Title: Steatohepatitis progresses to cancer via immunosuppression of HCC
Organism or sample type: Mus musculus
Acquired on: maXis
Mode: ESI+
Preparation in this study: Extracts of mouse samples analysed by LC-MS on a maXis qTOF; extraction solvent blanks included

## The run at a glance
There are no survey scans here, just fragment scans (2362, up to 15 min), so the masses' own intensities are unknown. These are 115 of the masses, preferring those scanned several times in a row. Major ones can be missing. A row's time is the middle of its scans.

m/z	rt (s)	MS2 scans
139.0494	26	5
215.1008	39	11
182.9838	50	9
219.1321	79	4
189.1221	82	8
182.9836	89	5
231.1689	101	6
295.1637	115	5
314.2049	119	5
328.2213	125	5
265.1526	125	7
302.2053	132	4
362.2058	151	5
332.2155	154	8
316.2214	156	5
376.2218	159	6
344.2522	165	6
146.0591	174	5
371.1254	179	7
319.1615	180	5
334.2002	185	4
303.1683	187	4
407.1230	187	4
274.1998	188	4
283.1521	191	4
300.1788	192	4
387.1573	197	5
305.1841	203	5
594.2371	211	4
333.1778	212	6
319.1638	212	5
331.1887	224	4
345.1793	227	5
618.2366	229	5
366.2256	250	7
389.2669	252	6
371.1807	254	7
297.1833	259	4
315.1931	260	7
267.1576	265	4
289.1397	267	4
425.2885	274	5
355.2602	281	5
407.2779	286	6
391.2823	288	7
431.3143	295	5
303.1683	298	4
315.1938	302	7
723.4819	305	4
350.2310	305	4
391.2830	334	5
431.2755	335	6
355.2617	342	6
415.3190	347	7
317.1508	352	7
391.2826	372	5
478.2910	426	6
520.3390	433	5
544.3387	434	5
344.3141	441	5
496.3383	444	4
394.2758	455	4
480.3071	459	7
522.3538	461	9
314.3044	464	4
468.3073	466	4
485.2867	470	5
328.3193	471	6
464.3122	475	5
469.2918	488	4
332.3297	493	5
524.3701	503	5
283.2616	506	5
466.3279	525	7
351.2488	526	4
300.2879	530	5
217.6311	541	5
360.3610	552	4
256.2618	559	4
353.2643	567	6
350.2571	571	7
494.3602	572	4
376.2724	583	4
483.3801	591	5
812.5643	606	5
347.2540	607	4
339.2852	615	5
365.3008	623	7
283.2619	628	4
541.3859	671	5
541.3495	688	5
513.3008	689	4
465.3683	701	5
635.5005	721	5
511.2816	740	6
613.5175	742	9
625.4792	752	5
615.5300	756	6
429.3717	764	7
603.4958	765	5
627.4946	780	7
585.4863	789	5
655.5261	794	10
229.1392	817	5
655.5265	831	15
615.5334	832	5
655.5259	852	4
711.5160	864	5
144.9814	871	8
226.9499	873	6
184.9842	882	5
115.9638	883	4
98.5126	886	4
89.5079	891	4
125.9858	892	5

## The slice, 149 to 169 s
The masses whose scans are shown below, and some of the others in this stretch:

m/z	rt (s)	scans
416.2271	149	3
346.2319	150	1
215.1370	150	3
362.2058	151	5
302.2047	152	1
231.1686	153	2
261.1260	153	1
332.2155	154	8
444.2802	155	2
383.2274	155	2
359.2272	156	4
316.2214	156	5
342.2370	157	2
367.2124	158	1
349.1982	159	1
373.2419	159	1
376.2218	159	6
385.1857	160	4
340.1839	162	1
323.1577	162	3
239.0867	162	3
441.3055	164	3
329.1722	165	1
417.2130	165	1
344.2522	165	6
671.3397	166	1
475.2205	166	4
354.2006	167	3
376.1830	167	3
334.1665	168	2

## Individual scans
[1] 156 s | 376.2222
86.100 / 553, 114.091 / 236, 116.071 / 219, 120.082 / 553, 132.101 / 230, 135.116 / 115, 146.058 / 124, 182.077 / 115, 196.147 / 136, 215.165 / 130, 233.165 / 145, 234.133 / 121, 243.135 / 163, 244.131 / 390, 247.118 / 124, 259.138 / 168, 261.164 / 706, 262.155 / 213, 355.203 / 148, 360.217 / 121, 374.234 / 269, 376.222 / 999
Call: C20H30N3O4+; most likely C20H29N3O4 as [M+H]+. No structure assigned. This scan alone may not settle the call.
Possible structures for C20H29N3O4 [M+H]+ (probability): Leu-Phe-Pro, CC(C)CC(N)C(=O)NC(Cc1ccccc1)C(=O)N1CCCC1C(=O)O (0.14); Ile-Phe-Pro, CCC(C)C(N)C(=O)NC(Cc1ccccc1)C(=O)N1CCCC1C(=O)O (0.13); Phe-Leu-Pro, CC(C)CC(NC(=O)C(N)Cc1ccccc1)C(=O)N1CCCC1C(=O)O (0.07); Phe-Ile-Pro, CCC(C)C(NC(=O)C(N)Cc1ccccc1)C(=O)N1CCCC1C(=O)O (0.05); something else (0.61)

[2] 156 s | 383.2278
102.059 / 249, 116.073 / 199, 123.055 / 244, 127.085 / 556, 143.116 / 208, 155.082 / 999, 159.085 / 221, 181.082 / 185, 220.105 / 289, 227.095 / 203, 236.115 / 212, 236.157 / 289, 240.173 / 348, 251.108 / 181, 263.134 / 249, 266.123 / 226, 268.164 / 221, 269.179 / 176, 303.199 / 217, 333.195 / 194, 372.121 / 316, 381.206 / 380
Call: C18H31N4O5+; most likely C18H30N4O5 as [M+H]+. No structure assigned. This scan alone may not settle the call.
Possible structures for C18H30N4O5 [M+H]+ (probability): CCC(C)C(NC(=O)C1CCCN1C(=O)CN)C(=O)N1CCCC1C(=O)O (0.14); CC(C)CC(NC(=O)C1CCCN1C(=O)CN)C(=O)N1CCCC1C(=O)O (in silico) (0.03); something else (0.83)

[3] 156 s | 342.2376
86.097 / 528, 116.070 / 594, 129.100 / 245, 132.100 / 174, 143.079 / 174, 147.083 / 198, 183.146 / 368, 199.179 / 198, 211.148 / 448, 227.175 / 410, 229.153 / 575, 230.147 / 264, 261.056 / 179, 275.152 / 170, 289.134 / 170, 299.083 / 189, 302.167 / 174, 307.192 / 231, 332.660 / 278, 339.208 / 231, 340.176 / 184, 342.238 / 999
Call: Composition C17H32N3O4+; not identified further. This scan alone may not settle the call.

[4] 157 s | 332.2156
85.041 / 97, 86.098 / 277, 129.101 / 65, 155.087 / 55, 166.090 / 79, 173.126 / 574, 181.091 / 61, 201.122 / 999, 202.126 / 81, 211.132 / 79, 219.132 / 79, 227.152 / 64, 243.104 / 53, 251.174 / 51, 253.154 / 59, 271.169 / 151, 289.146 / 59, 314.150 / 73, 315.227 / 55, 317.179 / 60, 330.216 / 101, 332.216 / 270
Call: Ion formula probably C15H30N3O5+. This scan alone may not settle the call.
Possible structures for C15H29N3O5 [M+H]+ (probability): Ser-Ile-Ile, CCC(C)C(NC(=O)C(NC(=O)C(N)CO)C(C)CC)C(=O)O (0.10); Ser-Ile-Leu, CCC(C)C(NC(=O)C(N)CO)C(=O)NC(CC(C)C)C(=O)O (0.09); Ser-Leu-Leu, CC(C)CC(NC(=O)C(CC(C)C)NC(=O)C(N)CO)C(=O)O (0.08); Ser-Leu-Ile, CCC(C)C(NC(=O)C(CC(C)C)NC(=O)C(N)CO)C(=O)O (0.06); Thr-Val-Leu, CC(C)CC(NC(=O)C(NC(=O)C(N)C(C)O)C(C)C)C(=O)O (0.04); something else (0.63)

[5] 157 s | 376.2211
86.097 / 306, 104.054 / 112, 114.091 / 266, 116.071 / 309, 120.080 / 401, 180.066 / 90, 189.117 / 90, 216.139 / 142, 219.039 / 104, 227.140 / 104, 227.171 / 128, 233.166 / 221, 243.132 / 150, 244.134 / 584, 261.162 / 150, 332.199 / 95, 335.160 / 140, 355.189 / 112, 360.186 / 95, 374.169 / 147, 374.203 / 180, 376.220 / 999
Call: C20H30N3O4+; most likely C20H29N3O4 as [M+H]+. No structure assigned. This scan alone may not settle the call.
Possible structures for C20H29N3O4 [M+H]+ (probability): Leu-Phe-Pro, CC(C)CC(N)C(=O)NC(Cc1ccccc1)C(=O)N1CCCC1C(=O)O (0.15); Ile-Phe-Pro, CCC(C)C(N)C(=O)NC(Cc1ccccc1)C(=O)N1CCCC1C(=O)O (0.14); Phe-Leu-Pro, CC(C)CC(NC(=O)C(N)Cc1ccccc1)C(=O)N1CCCC1C(=O)O (0.07); Phe-Ile-Pro, CCC(C)C(NC(=O)C(N)Cc1ccccc1)C(=O)N1CCCC1C(=O)O (0.05); something else (0.59)

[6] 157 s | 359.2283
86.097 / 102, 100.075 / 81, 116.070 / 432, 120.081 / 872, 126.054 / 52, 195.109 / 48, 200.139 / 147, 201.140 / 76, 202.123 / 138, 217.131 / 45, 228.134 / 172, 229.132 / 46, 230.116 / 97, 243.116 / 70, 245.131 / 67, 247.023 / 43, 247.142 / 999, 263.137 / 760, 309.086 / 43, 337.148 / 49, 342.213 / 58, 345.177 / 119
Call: Peaks explained: 228.134 C10H18N3O3+, 200.139 C9H18N3O2+, 120.081 C8H10N+, 116.070 C5H10NO2+. Ion formula probably C16H31N4O5+.

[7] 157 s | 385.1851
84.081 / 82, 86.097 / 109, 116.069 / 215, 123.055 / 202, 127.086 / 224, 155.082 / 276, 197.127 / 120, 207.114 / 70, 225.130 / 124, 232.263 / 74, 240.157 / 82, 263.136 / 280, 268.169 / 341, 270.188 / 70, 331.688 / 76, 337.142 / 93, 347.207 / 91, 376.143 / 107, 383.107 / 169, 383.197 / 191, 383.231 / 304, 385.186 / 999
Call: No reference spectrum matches. No confident formula. Low-mass fragments fit 116.069 C5H10NO2+, 86.097 C5H12N+, 84.081 C5H10N+. Often a marker: 86.097 (leucine or isoleucine immonium), 84.081 (lysine or pipecolate immonium); isomers are possible.

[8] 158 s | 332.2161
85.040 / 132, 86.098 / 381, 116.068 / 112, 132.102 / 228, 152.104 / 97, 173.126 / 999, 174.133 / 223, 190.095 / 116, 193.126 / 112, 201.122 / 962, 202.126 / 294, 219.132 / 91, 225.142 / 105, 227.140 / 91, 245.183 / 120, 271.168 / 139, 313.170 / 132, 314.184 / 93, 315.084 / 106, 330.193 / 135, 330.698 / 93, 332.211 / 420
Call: Ion formula probably C15H30N3O5+. This scan alone may not settle the call.

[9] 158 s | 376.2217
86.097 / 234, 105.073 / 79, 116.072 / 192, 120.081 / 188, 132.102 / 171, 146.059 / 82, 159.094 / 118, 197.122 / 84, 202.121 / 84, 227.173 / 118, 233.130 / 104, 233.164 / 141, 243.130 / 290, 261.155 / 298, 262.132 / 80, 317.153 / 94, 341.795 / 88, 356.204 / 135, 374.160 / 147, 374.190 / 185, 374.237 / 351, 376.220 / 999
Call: Ion formula probably C20H30N3O4+. This scan alone may not settle the call.

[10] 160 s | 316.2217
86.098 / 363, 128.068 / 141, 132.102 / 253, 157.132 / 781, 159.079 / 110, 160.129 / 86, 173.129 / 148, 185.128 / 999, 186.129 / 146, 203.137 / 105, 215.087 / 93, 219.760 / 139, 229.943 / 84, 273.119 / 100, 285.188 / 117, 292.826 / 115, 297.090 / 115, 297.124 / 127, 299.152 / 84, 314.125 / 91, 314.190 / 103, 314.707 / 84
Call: C15H30N3O4+; most likely C15H29N3O4 as [M+H]+. No structure assigned. This scan alone may not settle the call.
Possible structures for C15H29N3O4 [M+H]+ (probability): Leu-Ala-Leu, CC(C)CC(N)C(=O)NC(C)C(=O)NC(CC(C)C)C(=O)O (0.11); Ala-Ile-Ile, CCC(C)C(NC(=O)C(NC(=O)C(C)N)C(C)CC)C(=O)O (0.05); Ala-Leu-Leu, CC(C)CC(NC(=O)C(CC(C)C)NC(=O)C(C)N)C(=O)O (0.04); Ala-Ile-Leu, CCC(C)C(NC(=O)C(C)N)C(=O)NC(CC(C)C)C(=O)O (0.03); Ala-Leu-Ile, CCC(C)C(NC(=O)C(CC(C)C)NC(=O)C(C)N)C(=O)O (0.03); something else (0.74)

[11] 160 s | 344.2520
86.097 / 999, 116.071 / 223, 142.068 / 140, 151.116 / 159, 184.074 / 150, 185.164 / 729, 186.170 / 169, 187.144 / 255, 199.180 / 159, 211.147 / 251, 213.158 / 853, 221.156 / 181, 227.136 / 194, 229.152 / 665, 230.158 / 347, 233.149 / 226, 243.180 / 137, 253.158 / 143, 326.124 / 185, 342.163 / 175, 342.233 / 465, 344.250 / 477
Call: Ion formula probably C17H34N3O4+. This scan alone may not settle the call.

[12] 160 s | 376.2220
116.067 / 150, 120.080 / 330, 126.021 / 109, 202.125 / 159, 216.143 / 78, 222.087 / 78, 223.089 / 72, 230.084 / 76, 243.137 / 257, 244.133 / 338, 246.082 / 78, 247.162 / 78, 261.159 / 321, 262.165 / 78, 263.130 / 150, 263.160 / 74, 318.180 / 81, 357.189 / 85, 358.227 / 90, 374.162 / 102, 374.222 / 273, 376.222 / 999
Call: Ion formula probably C20H30N3O4+. This scan alone may not settle the call.

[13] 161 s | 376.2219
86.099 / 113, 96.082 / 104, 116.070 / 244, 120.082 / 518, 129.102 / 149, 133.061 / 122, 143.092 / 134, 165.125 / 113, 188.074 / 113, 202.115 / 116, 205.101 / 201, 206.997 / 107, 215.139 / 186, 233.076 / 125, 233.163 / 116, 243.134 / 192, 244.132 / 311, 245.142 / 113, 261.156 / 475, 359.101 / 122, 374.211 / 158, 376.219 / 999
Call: C20H30N3O4+; most likely C20H29N3O4 as [M+H]+. No structure assigned. This scan alone may not settle the call.
Possible structures for C20H29N3O4 [M+H]+ (probability): Leu-Phe-Pro, CC(C)CC(N)C(=O)NC(Cc1ccccc1)C(=O)N1CCCC1C(=O)O (0.14); Ile-Phe-Pro, CCC(C)C(N)C(=O)NC(Cc1ccccc1)C(=O)N1CCCC1C(=O)O (0.13); Phe-Leu-Pro, CC(C)CC(NC(=O)C(N)Cc1ccccc1)C(=O)N1CCCC1C(=O)O (0.07); Phe-Ile-Pro, CCC(C)C(NC(=O)C(N)Cc1ccccc1)C(=O)N1CCCC1C(=O)O (0.05); something else (0.61)

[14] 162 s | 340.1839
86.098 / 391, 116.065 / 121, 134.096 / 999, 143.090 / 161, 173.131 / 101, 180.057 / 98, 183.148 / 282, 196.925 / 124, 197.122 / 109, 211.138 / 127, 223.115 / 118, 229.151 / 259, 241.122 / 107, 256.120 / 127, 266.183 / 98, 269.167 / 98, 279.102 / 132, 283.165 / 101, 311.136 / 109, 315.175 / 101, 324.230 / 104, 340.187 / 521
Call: Ion formula probably C16H26N3O5+. This spectrum alone may not be enough to confirm it.

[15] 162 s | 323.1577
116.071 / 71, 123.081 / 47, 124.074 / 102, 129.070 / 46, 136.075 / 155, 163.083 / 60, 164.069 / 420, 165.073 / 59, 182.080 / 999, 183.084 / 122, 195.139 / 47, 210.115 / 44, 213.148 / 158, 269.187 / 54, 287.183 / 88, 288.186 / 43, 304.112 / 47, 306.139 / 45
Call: C16H23N2O5+; most likely C16H22N2O5 as [M+H]+. No structure assigned. This scan alone may not settle the call.

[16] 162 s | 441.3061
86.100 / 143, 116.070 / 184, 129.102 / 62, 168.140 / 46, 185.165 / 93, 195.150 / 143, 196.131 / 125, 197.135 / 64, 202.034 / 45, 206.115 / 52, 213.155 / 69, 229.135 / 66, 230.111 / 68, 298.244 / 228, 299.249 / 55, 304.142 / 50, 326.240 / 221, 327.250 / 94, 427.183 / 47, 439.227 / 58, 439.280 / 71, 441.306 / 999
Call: C22H41N4O5+; most likely C22H40N4O5 as [M+H]+. No structure assigned. This scan alone may not settle the call.

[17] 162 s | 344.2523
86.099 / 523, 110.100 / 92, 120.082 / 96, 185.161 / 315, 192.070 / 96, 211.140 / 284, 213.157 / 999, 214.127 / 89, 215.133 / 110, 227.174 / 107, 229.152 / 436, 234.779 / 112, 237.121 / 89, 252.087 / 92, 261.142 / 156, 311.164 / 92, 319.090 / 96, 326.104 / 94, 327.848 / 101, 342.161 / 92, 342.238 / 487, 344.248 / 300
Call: Ion formula probably C17H34N3O4+. This scan alone may not settle the call. Much of the strong signal is not assigned to this ion.

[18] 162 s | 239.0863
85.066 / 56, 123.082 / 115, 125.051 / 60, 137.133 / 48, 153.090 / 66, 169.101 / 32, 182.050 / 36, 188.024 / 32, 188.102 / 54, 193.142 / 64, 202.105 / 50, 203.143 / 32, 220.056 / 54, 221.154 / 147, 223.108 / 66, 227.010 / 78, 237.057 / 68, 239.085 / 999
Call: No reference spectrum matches. No confident formula. Low-mass fragments fit 123.082 C8H11O+, 85.066 C5H9O+.

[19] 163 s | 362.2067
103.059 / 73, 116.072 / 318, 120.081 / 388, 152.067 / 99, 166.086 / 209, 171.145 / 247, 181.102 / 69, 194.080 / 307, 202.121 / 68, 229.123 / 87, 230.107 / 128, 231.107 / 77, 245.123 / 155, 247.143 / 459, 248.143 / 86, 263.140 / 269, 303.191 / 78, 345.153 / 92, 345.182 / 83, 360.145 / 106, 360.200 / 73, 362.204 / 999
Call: Assigned product ions: 263.140 C14H19N2O3+, 247.143 C14H19N2O2+, 194.080 C10H12NO3+, 166.086 C9H12NO2+, 120.081 C8H10N+, 116.072 C5H10NO2+. Ion formula probably C19H28N3O4+.
Possible structures for C19H27N3O4 [M+H]+ (probability): Val-Phe-Pro, CC(C)C(N)C(=O)NC(Cc1ccccc1)C(=O)N1CCCC1C(=O)O (0.11); CCCC(N)C(=O)NC(Cc1ccccc1)C(=O)N1CCCC1C(=O)O (in silico) (0.08); Phe-Val-Pro, CC(C)C(NC(=O)C(N)Cc1ccccc1)C(=O)N1CCCC1C(=O)O (0.07); something else (0.74)

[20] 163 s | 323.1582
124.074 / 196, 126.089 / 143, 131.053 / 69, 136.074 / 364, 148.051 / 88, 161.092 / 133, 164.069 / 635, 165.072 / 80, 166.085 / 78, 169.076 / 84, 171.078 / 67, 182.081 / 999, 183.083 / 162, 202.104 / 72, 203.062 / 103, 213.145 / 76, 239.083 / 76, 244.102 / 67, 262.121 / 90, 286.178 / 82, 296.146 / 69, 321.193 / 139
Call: C16H23N2O5+; most likely C16H22N2O5 as [M+H]+. No structure assigned. This scan alone may not settle the call.

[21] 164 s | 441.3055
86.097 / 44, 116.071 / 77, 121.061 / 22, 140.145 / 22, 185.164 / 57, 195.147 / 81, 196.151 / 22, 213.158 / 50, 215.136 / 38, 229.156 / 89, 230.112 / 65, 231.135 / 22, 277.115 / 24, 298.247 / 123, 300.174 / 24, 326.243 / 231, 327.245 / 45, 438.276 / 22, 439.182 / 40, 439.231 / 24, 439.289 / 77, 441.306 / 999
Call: Assigned product ions: 326.243 C17H32N3O3+, 298.247 C16H32N3O2+, 230.112 C9H16N3O4+, 229.156 C11H21N2O3+, 195.147 C6H19N4O3+, 116.071 C5H10NO2+. C22H41N4O5+; most likely C22H40N4O5 as [M+H]+. No structure assigned.

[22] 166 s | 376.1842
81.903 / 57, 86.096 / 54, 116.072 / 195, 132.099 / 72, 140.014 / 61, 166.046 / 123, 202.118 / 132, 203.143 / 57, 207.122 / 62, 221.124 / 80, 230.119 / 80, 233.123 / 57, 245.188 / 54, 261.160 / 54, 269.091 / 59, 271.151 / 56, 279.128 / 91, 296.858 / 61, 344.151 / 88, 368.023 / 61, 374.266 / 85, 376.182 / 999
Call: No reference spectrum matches. No confident formula. Low-mass fragments fit 116.072 C5H10NO2+, 86.096 C5H12N+. Often a marker: 86.096 (leucine or isoleucine immonium); isomers are possible.

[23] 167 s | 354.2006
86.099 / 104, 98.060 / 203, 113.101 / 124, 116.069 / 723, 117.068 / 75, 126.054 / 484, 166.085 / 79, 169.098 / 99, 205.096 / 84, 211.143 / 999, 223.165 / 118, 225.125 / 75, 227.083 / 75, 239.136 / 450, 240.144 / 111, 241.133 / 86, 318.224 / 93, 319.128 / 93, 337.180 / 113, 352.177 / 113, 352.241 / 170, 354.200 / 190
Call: Ion formula probably C17H28N3O5+. This scan alone may not settle the call.

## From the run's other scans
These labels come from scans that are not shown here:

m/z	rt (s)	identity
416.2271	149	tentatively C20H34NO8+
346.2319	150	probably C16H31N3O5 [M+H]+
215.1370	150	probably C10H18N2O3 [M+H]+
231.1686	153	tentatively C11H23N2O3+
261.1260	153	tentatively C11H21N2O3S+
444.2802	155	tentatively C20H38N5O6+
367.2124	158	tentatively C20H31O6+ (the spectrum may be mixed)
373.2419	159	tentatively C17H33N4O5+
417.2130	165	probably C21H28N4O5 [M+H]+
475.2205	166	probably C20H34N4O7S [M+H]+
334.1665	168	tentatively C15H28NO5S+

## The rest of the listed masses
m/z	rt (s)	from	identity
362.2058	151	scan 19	tentatively C19H28N3O4+
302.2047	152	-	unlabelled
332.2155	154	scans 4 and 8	tentatively C15H30N3O5+
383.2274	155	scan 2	probably C18H30N4O5 [M+H]+
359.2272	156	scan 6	tentatively C16H31N4O5+
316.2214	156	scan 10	probably C15H29N3O4 [M+H]+
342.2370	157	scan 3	probably C17H32N3O4+
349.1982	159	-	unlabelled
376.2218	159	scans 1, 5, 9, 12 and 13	probably C20H29N3O4 [M+H]+
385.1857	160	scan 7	unlabelled
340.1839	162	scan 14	tentatively C16H26N3O5+
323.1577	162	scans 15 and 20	probably C16H22N2O5 [M+H]+
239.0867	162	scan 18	unlabelled
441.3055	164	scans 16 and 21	probably C22H40N4O5 [M+H]+
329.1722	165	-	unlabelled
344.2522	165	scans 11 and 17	tentatively C17H34N3O4+
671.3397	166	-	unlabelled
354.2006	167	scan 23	tentatively C17H28N3O5+
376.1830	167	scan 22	unlabelled